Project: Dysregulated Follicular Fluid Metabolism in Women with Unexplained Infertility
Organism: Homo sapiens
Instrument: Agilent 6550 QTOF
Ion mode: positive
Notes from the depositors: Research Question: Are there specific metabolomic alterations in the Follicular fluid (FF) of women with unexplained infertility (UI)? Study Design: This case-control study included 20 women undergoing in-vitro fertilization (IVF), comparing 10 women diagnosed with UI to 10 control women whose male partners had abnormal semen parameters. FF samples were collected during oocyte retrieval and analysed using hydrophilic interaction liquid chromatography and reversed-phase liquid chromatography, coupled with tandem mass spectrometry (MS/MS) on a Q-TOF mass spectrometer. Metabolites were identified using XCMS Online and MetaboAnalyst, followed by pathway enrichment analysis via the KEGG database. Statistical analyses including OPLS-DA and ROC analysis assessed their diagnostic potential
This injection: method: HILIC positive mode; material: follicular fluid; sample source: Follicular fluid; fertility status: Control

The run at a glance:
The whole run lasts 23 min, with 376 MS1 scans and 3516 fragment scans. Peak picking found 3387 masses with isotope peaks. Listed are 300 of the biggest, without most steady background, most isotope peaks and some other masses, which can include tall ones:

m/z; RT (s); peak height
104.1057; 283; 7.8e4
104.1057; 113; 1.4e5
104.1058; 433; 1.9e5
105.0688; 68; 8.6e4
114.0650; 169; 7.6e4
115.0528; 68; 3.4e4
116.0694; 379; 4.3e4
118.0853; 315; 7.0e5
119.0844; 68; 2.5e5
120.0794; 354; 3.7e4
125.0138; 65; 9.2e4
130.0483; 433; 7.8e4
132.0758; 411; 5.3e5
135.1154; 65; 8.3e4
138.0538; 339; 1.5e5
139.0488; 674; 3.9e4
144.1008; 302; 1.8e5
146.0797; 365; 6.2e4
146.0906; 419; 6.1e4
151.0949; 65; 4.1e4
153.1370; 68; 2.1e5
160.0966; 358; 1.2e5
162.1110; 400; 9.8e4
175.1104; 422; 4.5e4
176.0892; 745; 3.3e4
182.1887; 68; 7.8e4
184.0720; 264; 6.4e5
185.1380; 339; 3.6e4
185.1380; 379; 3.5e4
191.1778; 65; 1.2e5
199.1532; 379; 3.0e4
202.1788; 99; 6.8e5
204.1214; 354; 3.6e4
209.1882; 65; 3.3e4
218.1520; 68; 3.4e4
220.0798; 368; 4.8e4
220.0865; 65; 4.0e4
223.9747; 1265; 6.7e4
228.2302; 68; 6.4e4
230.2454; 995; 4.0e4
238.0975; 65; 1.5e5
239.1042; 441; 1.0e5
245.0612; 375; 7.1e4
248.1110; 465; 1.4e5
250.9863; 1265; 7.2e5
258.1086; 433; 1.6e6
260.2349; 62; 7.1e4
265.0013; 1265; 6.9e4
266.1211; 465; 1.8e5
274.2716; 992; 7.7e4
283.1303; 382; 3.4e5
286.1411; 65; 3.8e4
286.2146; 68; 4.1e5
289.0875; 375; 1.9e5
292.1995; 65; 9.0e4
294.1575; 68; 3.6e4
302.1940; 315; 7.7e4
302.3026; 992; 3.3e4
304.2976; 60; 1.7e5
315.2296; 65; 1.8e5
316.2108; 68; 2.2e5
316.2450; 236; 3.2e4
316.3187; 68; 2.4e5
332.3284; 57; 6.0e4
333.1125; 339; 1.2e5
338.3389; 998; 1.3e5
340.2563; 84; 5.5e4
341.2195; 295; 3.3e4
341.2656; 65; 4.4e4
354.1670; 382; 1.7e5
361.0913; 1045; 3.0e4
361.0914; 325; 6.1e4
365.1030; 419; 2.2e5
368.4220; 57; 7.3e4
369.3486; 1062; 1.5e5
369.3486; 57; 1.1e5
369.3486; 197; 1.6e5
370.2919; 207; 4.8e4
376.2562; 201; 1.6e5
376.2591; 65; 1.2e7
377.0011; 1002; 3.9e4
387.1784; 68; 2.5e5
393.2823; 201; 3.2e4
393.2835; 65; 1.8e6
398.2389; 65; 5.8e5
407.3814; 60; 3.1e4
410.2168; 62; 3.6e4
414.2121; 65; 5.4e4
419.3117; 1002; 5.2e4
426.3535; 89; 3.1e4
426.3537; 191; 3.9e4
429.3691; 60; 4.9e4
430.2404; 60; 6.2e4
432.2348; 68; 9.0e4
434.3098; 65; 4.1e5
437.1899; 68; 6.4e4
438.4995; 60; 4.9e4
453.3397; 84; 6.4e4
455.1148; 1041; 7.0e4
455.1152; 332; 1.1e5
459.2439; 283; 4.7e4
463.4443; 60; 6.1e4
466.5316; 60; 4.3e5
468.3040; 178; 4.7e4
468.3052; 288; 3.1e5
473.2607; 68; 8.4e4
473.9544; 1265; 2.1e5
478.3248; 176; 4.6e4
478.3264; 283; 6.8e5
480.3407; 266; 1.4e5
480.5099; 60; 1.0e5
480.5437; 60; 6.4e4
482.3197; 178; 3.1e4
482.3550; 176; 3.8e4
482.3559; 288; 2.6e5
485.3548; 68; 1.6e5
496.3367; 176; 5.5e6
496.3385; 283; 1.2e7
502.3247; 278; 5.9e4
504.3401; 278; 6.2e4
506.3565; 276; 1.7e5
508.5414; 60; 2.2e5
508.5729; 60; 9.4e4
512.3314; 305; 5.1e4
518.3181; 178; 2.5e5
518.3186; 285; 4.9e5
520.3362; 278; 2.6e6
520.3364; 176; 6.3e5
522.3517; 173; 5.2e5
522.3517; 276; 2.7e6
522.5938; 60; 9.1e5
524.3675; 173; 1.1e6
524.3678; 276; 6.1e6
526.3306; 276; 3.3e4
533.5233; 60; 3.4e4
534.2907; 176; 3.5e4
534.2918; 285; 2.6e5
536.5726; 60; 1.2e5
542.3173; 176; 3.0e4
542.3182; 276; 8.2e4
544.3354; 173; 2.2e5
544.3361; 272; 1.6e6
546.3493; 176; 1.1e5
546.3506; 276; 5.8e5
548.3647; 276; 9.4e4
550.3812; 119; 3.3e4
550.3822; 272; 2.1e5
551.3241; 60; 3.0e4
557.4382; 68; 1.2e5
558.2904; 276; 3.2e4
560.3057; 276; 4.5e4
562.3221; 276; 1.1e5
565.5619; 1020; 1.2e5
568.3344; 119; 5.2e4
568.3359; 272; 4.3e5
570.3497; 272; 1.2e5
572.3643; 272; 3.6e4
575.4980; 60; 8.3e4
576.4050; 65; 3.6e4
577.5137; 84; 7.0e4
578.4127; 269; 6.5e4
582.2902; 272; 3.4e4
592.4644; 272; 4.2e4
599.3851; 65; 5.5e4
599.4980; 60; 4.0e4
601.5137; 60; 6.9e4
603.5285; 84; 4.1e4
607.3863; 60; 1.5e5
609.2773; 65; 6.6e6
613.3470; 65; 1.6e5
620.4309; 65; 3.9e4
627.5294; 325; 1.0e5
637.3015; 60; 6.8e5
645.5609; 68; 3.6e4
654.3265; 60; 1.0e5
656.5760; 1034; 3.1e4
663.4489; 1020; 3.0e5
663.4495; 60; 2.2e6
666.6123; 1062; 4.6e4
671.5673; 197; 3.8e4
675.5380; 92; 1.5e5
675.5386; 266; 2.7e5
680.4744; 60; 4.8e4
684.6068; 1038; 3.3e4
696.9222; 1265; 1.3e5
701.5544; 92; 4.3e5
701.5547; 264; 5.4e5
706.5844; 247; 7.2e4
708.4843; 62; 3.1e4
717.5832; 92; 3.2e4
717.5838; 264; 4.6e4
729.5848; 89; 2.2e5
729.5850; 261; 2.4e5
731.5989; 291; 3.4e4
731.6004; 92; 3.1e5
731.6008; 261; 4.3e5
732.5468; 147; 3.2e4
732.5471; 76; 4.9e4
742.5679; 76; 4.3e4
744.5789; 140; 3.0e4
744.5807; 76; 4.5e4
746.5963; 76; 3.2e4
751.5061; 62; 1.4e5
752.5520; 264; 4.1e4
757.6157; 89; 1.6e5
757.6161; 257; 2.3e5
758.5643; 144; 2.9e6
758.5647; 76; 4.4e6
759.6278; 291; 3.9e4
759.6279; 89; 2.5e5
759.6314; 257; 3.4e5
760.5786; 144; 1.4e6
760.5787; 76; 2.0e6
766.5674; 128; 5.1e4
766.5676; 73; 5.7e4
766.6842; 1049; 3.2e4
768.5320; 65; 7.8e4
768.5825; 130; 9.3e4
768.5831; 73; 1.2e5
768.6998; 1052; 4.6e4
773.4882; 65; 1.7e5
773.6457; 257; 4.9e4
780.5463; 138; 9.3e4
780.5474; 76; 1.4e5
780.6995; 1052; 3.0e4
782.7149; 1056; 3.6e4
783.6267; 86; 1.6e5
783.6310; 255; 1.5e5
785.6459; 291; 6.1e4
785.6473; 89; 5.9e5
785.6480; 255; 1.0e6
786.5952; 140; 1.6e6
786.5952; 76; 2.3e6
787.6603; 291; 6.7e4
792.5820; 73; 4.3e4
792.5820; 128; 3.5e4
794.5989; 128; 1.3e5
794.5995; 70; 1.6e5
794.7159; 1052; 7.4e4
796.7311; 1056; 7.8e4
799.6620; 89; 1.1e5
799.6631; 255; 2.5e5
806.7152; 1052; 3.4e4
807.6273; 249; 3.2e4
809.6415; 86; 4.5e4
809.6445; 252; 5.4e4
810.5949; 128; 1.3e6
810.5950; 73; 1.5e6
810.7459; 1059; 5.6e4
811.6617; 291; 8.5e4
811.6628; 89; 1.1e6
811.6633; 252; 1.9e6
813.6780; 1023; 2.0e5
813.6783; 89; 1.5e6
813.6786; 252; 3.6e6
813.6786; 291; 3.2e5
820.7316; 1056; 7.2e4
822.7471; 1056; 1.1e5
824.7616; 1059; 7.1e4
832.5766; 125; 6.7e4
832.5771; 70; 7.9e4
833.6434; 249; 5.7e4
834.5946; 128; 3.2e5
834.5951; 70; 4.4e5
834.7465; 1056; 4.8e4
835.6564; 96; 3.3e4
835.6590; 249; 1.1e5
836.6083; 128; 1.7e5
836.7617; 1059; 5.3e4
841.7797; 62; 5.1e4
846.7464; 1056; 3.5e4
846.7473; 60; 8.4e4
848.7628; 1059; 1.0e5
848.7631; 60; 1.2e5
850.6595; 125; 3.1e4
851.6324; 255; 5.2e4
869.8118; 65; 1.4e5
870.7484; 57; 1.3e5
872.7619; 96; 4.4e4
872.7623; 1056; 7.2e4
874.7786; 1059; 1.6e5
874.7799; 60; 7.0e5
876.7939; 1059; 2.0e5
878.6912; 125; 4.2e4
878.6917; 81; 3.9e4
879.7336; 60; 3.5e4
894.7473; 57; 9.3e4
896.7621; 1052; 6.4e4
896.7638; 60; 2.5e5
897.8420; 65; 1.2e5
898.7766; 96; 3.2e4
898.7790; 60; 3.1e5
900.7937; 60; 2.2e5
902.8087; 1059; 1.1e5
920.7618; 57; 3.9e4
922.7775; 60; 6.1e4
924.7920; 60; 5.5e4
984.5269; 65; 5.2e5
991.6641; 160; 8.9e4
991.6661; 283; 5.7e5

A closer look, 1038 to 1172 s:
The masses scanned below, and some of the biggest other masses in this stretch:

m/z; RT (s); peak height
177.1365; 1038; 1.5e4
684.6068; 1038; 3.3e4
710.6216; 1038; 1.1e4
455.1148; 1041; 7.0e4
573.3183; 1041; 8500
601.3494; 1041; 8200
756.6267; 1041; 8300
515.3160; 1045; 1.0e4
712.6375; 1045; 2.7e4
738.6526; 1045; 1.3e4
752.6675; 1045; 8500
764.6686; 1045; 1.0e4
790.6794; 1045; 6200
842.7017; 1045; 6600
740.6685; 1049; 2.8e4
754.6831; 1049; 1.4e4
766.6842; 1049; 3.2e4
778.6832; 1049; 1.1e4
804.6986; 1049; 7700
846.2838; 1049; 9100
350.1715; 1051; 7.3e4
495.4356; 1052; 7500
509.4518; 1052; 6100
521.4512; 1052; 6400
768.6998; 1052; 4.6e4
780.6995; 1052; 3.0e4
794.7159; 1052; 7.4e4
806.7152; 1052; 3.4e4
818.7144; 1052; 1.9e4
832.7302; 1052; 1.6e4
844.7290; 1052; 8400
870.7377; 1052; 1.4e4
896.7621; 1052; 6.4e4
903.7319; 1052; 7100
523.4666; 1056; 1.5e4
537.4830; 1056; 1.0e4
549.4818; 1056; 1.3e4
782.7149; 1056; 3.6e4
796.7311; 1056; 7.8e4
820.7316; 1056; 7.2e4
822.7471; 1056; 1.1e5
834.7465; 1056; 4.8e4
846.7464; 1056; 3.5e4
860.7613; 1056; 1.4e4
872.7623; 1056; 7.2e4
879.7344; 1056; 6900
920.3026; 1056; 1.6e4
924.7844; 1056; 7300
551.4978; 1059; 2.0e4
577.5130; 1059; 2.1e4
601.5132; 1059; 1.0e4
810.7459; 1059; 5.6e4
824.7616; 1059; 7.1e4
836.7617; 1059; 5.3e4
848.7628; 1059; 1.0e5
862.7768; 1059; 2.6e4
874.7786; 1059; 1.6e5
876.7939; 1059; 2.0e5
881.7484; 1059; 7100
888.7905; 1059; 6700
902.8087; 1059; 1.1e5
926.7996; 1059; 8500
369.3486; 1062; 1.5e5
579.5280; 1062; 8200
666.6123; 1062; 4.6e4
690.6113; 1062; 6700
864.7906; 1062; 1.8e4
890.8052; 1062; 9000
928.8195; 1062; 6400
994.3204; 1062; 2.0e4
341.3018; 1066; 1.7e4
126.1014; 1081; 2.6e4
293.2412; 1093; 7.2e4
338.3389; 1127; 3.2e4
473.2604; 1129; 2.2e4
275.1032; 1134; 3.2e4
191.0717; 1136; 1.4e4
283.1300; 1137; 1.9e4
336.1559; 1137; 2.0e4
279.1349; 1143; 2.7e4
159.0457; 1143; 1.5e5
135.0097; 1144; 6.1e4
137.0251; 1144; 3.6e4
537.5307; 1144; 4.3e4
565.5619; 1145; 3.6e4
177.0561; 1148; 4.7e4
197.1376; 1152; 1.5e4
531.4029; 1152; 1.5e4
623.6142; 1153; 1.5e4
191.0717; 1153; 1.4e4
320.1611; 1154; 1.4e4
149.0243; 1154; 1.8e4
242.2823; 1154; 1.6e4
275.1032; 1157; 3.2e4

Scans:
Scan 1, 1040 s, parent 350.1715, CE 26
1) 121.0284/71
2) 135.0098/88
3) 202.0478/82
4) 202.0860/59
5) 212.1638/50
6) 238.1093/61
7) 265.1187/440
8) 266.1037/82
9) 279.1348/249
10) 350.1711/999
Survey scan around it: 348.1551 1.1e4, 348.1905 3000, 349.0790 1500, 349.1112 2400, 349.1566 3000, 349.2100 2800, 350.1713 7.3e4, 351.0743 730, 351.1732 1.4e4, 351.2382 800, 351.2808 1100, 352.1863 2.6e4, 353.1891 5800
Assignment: Tentative formulas, best first: C14H28N3O5S+ 0.09. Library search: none.

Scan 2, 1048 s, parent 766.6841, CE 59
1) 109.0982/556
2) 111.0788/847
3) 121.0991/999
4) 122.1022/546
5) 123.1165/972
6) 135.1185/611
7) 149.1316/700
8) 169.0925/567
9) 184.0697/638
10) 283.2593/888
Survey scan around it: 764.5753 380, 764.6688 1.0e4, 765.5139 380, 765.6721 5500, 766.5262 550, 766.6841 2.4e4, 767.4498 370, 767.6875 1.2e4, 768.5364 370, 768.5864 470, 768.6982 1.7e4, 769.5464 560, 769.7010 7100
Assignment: No formula scored well. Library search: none.

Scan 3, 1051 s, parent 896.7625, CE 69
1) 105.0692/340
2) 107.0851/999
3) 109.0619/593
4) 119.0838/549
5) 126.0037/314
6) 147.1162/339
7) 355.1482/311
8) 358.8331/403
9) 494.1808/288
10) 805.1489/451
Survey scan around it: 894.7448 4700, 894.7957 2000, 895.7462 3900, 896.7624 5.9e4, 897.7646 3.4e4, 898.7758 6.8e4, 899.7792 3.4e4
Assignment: Ion formula C55H103NNaO6+; adduct and structure open. This ion alone may not settle the call. Estimated probability 0.91.
Peak assignments: 105.0692 = C8H9+; 107.0851 = C8H11+; 109.0619 = C5H10NaO+; 119.0838 = C9H11+; 147.1162 = C11H15+

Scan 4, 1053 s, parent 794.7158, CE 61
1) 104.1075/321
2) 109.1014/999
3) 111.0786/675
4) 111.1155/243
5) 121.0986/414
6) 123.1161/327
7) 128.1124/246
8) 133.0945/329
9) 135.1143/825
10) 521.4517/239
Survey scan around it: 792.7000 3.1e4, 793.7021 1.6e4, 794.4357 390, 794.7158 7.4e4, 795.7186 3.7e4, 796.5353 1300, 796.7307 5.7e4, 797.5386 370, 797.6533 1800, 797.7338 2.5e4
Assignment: Ion formula C49H96NO6+; adduct and structure open. This scan alone may not settle the call.

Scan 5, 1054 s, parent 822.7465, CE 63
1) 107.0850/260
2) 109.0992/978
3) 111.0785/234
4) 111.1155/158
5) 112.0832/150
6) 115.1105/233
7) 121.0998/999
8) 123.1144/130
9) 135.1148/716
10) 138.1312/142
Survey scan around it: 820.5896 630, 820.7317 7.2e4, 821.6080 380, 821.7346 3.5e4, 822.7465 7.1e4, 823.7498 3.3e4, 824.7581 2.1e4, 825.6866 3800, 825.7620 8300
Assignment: Tentative composition C51H100NO6+.
Peak assignments: 107.0850 = C8H11+; 109.0992 = C8H13+; 111.0785 = C7H11O+; 111.1155 = C8H15+; 115.1105 = C7H15O+; 121.0998 = C9H13+; 135.1148 = C10H15+

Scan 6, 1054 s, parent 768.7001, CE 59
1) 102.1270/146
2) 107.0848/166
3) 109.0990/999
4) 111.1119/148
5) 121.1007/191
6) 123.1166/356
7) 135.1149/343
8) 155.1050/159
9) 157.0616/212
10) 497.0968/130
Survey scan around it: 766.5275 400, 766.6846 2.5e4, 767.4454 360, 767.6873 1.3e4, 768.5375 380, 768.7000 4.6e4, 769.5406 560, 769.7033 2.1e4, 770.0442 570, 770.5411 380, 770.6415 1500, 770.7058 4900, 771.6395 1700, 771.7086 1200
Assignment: Tentative composition C47H94NO6+. This scan alone may not settle the call. Estimated probability 0.72.
Peak assignments: 107.0848 = C8H11+; 121.1007 = C9H13+; 123.1166 = C9H15+; 135.1149 = C10H15+; 155.1050 = C9H15O2+

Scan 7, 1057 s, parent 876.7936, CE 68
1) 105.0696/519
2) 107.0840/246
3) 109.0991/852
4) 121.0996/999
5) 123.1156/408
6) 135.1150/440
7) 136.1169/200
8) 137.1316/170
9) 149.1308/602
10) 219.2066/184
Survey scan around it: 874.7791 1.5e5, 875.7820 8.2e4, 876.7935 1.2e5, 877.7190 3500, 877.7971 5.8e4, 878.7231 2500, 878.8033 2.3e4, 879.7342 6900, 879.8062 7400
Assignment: Tentative composition C55H106NO6+.
Peak assignments: 105.0696 = C8H9+; 107.0840 = C8H11+; 121.0996 = C9H13+; 123.1156 = C9H15+; 135.1150 = C10H15+; 137.1316 = C10H17+; 149.1308 = C11H17+

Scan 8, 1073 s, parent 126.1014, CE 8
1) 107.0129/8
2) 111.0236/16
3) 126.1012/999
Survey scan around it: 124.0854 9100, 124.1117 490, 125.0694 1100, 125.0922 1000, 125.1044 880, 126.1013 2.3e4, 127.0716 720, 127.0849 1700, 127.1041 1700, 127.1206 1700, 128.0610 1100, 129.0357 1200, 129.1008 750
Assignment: Ion formula C6H12N3+; adduct and structure open. This scan alone may not settle the call.

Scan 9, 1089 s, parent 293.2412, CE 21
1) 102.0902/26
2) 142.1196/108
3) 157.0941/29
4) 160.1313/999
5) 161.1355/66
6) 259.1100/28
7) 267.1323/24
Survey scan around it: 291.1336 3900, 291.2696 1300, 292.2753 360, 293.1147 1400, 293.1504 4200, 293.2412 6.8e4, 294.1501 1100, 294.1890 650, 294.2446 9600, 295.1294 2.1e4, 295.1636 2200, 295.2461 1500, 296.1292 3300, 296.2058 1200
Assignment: Tentatively Edetol, CC(O)CN(CCN(CC(C)O)CC(C)O)CC(C)O (C14H32N2O4, [M+H]+). This spectrum alone may not be enough to confirm it. Estimated probability 0.63.
Chance of each structure for C14H32N2O4 [M+H]+: Edetol, CC(O)CN(CCN(CC(C)O)CC(C)O)CC(C)O (0.63); none of these (0.37)
Peak assignments: 160.1313 = C8H18NO2+ (loss of C6H15NO2)

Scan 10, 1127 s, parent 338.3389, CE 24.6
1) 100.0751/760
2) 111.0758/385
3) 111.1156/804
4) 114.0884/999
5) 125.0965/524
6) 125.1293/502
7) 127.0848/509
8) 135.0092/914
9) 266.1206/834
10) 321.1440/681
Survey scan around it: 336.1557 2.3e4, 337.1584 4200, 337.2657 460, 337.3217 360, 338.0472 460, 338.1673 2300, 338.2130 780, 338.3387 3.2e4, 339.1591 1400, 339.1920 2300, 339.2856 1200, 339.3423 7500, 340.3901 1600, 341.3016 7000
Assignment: Tentative composition C22H44NO+. Much of the strong signal is not assigned to this ion.

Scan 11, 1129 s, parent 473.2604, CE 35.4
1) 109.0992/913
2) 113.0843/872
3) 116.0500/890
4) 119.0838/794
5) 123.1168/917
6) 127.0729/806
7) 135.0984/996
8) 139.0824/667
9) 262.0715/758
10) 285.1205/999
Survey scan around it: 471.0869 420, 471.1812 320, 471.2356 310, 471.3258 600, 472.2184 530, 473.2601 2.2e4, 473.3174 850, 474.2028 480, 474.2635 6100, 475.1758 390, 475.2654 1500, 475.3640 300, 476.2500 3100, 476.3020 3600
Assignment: No formula scored well. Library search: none.

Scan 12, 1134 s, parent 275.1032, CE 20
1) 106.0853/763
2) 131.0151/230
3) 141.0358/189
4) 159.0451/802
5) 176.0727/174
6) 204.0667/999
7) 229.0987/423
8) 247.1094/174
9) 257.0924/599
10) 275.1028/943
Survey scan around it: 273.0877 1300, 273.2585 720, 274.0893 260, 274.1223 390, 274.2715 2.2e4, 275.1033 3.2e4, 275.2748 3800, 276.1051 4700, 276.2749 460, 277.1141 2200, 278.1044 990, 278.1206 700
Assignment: Mass differences fit H2O to 257.0924, CH2O2 to 229.0987. By mass alone: 106.0853 C4H12NO2+. No formula scored well. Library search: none.

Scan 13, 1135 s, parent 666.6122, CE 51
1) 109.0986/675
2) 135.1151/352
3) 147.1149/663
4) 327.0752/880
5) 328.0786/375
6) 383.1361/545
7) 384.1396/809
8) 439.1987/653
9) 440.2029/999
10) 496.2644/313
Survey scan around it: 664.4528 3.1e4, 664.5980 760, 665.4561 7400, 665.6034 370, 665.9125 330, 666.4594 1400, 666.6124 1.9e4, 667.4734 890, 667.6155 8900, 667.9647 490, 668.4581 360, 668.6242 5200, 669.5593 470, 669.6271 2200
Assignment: By mass alone: 135.1151 C10H15+. No formula scored well. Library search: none.

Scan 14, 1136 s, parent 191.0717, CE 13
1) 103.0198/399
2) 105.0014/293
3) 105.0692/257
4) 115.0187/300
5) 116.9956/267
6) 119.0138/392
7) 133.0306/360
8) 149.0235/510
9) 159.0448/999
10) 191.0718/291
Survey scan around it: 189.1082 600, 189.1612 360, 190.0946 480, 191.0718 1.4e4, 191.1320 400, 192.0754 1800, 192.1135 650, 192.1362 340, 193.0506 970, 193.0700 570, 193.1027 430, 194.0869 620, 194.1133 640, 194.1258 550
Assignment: Probably not a sample metabolite as such: iron adduct ion, FeC7H19O2+. This scan alone may not settle the call. Estimated probability 0.91.

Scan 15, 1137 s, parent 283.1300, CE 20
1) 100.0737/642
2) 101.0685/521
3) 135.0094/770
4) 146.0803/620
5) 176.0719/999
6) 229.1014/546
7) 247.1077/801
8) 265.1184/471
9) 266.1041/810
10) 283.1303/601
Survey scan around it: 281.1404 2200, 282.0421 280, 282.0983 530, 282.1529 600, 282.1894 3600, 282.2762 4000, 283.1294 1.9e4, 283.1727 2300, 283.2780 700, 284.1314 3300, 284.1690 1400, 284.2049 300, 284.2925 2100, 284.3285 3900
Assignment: Likely formula C10H22N2O5S ([M+H]+, ion C10H23N2O5S+).

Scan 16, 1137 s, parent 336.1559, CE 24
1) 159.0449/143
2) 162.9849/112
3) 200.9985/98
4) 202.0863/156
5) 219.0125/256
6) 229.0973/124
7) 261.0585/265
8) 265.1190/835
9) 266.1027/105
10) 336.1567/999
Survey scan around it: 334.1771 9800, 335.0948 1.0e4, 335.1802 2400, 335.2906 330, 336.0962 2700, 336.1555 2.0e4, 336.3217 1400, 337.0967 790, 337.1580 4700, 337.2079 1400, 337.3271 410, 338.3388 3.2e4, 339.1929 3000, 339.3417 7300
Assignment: No formula scored well. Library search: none.

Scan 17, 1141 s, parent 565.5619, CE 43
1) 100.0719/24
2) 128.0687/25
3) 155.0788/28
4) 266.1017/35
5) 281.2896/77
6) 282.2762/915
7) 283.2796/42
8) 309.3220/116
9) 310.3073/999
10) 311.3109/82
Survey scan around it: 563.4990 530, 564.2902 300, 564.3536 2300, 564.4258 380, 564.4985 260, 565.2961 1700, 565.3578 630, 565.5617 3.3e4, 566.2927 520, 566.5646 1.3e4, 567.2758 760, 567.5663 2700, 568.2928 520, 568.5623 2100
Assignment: Likely N-[2-(hexadecanoylamino)ethyl]octadecanamide, CCCCCCCCCCCCCCCCCC(=O)NCCNC(=O)CCCCCCCCCCCCCCC or a close isomer (C36H72N2O2, [M+H]+). Estimated probability 0.71.
Peak assignments: 282.2762 = C18H36NO+; 310.3073 = C20H40NO+

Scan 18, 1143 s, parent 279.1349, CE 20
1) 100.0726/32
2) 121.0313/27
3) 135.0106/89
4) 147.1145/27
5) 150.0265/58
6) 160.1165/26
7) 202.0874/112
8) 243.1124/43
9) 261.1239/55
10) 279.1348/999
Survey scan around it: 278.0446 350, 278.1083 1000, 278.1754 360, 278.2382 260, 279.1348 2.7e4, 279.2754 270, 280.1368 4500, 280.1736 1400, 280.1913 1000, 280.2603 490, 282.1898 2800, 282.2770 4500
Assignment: Mass differences fit H2O to 261.1239. No formula scored well. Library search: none.

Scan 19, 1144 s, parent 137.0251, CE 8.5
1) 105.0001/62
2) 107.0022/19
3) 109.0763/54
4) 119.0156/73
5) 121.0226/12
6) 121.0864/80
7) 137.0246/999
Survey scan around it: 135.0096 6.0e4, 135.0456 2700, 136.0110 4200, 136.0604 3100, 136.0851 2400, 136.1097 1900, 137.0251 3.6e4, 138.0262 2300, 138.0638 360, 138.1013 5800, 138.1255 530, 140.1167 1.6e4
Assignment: Mass differences fit H2O to 119.0156, CH4O to 105.0001. No formula scored well. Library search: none.

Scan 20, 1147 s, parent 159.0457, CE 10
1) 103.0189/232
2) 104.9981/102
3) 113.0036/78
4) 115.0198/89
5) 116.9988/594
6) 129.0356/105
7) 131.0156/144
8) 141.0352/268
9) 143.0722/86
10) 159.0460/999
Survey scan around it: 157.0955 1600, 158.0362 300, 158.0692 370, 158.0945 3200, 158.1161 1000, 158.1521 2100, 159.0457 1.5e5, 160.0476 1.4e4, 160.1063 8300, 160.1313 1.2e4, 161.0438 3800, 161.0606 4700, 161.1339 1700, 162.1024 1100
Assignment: Mass differences fit H2O to 141.0352, C2H4 to 131.0156, CH2O to 129.0356, C3H6 to 116.9988. No formula scored well. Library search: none.

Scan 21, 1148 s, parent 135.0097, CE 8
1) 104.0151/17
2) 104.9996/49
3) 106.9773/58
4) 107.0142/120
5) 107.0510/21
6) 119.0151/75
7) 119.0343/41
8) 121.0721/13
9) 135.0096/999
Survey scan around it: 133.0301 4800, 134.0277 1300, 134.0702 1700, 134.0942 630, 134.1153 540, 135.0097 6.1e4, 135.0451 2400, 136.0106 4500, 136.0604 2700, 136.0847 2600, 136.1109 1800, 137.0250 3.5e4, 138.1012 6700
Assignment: Mass differences fit CO to 107.0142, C2H4 to 106.9773, CH2O to 104.9996. No formula scored well. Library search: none.

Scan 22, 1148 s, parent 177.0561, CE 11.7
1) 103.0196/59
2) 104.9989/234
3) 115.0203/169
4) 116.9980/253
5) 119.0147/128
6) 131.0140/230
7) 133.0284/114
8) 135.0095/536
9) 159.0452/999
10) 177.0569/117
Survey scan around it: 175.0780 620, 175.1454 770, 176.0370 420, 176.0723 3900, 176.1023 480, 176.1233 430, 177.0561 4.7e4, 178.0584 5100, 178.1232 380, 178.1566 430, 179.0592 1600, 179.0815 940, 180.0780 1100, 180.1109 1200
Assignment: Probably not a sample metabolite as such: aluminium adduct ion, AlC5H12NO4+. Estimated probability 0.73.

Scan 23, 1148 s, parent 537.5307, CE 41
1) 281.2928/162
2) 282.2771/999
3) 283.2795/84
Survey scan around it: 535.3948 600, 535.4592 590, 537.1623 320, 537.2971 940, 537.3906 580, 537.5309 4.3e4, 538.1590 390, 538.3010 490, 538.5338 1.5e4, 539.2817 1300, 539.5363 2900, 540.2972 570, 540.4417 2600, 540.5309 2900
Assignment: Tentatively N-[2-(hexadecanoylamino)ethyl]hexadecanamide, CCCCCCCCCCCCCCCC(=O)NCCNC(=O)CCCCCCCCCCCCCCC or a related isomer (C34H68N2O2, [M+H]+). Estimated probability 0.67. Class: Fatty Acyls.
Peak assignments: 281.2928 = C18H37N2+; 282.2771 = C18H36NO+

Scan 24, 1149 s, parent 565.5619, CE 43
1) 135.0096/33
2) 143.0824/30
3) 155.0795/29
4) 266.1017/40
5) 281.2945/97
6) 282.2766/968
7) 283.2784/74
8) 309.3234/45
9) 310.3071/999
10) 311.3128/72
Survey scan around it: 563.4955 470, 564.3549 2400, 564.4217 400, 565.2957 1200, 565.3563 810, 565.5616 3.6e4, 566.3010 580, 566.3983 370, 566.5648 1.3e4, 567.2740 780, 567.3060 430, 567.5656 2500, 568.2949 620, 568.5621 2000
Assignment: Tentatively N-[2-(hexadecanoylamino)ethyl]octadecanamide, CCCCCCCCCCCCCCCCCC(=O)NCCNC(=O)CCCCCCCCCCCCCCC or a related isomer (C36H72N2O2, [M+H]+). Estimated probability 0.64. Class: Fatty Acyls.
Peak assignments: 282.2766 = C18H36NO+; 309.3234 = C20H41N2+; 310.3071 = C20H40NO+

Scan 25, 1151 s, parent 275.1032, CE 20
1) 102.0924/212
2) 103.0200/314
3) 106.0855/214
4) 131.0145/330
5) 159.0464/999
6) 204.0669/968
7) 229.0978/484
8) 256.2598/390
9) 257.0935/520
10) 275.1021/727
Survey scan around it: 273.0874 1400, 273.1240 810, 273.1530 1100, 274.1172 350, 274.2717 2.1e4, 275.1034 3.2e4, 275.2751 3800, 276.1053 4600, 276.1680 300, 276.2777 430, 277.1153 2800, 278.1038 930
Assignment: Mass differences fit H2O to 257.0935, CH2O2 to 229.0978. By mass alone: 106.0855 C4H12NO2+. No formula scored well. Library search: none.

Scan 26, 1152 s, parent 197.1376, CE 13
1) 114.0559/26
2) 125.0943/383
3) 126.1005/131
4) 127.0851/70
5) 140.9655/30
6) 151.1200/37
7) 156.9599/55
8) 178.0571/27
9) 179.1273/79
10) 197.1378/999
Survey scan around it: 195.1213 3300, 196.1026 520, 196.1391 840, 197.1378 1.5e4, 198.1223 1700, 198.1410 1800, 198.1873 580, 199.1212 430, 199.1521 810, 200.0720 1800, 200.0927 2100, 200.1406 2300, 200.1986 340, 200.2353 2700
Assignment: Mass differences fit H2O to 179.1273. By mass alone: 127.0851 C6H11N2O+. No formula scored well. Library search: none.

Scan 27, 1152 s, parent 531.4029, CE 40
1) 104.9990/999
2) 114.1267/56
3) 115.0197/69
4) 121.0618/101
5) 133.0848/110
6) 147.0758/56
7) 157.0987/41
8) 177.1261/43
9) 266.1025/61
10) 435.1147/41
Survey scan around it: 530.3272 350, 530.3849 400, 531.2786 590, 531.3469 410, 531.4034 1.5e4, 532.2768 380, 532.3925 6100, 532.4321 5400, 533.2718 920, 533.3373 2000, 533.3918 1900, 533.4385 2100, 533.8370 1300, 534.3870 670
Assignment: By mass alone: 133.0848 C6H13O3+, 114.1267 C7H16N+. No formula scored well. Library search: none.

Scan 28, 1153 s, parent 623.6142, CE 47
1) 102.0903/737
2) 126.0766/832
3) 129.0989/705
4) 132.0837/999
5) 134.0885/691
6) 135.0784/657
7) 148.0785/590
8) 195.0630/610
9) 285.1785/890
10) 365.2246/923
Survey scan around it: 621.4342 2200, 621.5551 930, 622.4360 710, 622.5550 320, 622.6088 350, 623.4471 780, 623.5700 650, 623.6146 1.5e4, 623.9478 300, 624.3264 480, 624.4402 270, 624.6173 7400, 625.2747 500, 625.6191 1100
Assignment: By mass alone: 102.0903 C5H12NO+. No formula scored well. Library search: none.

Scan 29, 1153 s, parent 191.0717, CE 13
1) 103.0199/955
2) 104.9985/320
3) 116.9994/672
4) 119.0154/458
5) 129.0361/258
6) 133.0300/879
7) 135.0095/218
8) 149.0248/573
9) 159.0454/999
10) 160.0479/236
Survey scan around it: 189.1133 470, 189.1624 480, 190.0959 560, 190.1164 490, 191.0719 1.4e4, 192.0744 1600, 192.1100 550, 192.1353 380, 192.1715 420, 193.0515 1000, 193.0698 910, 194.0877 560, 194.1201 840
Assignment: Mass differences fit CH4O to 159.0454, C3H6 to 149.0248, C4H8 to 135.0095. No formula scored well. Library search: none.

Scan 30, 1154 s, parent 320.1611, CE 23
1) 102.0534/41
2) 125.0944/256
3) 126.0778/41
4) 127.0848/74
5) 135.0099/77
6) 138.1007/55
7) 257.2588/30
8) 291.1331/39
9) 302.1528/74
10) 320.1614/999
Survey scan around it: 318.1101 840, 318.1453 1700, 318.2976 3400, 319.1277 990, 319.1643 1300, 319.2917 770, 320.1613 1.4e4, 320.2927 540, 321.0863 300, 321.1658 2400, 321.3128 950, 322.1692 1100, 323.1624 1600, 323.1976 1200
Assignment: No formula scored well. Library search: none.

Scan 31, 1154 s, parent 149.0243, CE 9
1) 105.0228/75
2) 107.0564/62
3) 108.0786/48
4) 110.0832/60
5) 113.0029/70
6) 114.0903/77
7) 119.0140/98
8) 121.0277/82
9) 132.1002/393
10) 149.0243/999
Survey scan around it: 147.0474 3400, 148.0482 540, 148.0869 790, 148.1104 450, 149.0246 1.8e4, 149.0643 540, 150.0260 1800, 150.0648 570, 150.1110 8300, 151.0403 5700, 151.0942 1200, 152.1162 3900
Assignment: Mass differences fit CH2O to 119.0140, 2 H2O to 113.0029. No formula scored well. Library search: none.

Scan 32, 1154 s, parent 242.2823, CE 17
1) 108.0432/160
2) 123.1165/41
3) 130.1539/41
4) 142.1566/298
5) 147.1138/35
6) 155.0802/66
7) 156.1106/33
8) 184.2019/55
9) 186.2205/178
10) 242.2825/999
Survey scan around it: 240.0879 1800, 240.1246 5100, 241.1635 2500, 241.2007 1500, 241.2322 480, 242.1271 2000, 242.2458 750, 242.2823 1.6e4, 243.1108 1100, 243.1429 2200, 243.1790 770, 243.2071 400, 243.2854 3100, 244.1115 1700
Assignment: Ion formula C16H36N+; adduct and structure open.

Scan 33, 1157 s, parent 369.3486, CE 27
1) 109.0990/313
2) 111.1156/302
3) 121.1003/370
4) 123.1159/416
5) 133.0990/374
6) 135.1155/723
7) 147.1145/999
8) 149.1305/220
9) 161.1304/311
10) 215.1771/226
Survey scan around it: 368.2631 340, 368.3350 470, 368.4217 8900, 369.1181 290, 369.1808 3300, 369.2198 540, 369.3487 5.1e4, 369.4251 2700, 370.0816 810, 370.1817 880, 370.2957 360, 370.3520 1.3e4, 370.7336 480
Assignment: Tentative composition C27H45+. Estimated probability 0.89. Class: Steroids and steroid derivatives.
Chance of each structure: CC(C)CCCC(C)C1CCC2C3C=CC4=CCCCC4(C)C3CCC12C as [M+H]+ (0.07); Cholesterol, CC(C)CCCC(C)C1CCC2C3CC=C4CC(O)CCC4(C)C3CCC12C as [M+H-H2O]+ (0.05); none of these (0.88)
Peak assignments: 111.1156 = C8H15+; 121.1003 = C9H13+; 123.1159 = C9H15+; 133.0990 = C10H13+; 135.1155 = C10H15+; 147.1145 = C11H15+; 149.1305 = C11H17+; 161.1304 = C12H17+; 215.1771 = C16H23+ (loss of C11H22)

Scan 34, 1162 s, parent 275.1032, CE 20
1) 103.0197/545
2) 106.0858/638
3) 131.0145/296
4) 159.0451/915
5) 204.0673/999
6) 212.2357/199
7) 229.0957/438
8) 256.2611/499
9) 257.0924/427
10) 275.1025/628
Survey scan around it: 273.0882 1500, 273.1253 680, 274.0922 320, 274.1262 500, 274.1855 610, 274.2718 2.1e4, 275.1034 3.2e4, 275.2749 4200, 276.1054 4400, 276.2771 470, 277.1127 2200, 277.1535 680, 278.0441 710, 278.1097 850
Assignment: Mass differences fit H2O to 257.0924. No formula scored well. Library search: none.

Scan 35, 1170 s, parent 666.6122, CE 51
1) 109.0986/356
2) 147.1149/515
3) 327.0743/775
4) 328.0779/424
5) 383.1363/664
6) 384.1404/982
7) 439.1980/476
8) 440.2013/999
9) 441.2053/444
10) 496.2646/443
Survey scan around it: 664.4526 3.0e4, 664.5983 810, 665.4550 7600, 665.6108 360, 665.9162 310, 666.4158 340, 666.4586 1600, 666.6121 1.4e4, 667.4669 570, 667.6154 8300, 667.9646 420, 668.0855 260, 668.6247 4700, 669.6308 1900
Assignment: Tentative composition C45H80NO2+. Much of the strong signal is not assigned to this ion.

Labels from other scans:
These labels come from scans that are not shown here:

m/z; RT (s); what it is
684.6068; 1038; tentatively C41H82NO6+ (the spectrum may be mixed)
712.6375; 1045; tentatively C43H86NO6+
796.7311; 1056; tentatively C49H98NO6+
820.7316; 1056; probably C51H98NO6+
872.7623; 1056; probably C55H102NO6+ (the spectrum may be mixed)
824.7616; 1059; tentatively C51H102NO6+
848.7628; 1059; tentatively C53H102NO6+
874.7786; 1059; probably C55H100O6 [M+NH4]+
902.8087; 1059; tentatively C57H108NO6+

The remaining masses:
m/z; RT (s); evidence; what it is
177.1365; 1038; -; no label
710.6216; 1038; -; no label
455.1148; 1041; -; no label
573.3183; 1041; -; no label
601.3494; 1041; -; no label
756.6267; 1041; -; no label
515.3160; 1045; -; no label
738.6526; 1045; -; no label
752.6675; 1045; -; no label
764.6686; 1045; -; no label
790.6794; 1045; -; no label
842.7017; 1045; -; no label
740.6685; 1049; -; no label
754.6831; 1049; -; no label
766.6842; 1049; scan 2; no label
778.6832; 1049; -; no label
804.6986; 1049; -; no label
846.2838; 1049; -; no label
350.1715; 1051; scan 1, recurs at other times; no label (perhaps background, or a peak's tail)
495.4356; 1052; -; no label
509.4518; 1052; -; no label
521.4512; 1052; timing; probably an in-source fragment of the molecule that gives 794.7159 (C49H96NO6+)
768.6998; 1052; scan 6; tentatively C47H94NO6+
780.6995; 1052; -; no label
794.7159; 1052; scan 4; probably C49H96NO6+
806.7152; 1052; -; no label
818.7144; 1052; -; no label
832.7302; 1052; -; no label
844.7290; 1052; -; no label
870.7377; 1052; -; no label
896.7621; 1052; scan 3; probably C55H103NNaO6+
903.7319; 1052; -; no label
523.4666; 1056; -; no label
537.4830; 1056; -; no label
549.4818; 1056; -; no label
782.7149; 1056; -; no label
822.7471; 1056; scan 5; tentatively C51H100NO6+
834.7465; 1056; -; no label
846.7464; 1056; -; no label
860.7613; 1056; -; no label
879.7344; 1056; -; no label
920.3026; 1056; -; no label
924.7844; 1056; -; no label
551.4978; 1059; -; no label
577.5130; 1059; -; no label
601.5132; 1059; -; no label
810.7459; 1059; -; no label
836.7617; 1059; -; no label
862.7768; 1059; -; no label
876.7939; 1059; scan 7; tentatively C55H106NO6+
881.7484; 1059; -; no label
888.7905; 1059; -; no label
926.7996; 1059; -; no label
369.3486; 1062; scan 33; tentatively C27H45+
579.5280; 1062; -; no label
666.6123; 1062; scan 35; tentatively C45H80NO2+ (the spectrum may be mixed)
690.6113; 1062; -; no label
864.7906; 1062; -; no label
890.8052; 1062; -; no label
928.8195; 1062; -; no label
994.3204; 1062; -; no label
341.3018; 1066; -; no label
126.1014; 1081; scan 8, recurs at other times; probably C6H12N3+ (perhaps background, or a peak's tail)
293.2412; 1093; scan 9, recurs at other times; tentatively Edetol, C14H32N2O4 [M+H]+, usually a lab contaminant (perhaps background, or a peak's tail)
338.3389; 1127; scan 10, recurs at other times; tentatively C22H44NO+ (the spectrum may be mixed) (perhaps background, or a peak's tail)
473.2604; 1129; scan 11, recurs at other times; no label (perhaps background, or a peak's tail)
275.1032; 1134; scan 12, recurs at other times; no label (perhaps background, or a peak's tail)
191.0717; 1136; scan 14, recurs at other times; probably an iron adduct ion (perhaps background, or a peak's tail)
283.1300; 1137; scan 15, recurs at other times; probably C10H22N2O5S [M+H]+ (perhaps background, or a peak's tail)
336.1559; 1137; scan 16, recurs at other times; no label (perhaps background, or a peak's tail)
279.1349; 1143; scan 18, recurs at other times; no label (perhaps background, or a peak's tail)
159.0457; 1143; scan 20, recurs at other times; no label (perhaps background, or a peak's tail)
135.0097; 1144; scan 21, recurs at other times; no label (perhaps background, or a peak's tail)
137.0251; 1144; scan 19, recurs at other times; no label (perhaps background, or a peak's tail)
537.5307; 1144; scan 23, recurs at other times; tentatively N-[2-(hexadecanoylamino)ethyl]hexadecanamide or an isomer, C34H68N2O2 [M+H]+, usually a lab contaminant (perhaps background, or a peak's tail)
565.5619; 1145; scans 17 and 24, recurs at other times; likely N-[2-(hexadecanoylamino)ethyl]octadecanamide or an isomer, C36H72N2O2 [M+H]+, usually a lab contaminant (perhaps background, or a peak's tail)
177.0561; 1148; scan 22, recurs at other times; probably an aluminium adduct ion (perhaps background, or a peak's tail)
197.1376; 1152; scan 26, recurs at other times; no label (perhaps background, or a peak's tail)
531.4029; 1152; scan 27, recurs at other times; no label (perhaps background, or a peak's tail)
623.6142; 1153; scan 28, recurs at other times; no label (perhaps background, or a peak's tail)
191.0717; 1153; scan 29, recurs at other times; no label (perhaps background, or a peak's tail)
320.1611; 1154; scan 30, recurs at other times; no label (perhaps background, or a peak's tail)
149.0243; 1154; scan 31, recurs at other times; no label (perhaps background, or a peak's tail)
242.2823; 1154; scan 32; probably C16H36N+
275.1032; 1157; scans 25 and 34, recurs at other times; no label (perhaps background, or a peak's tail)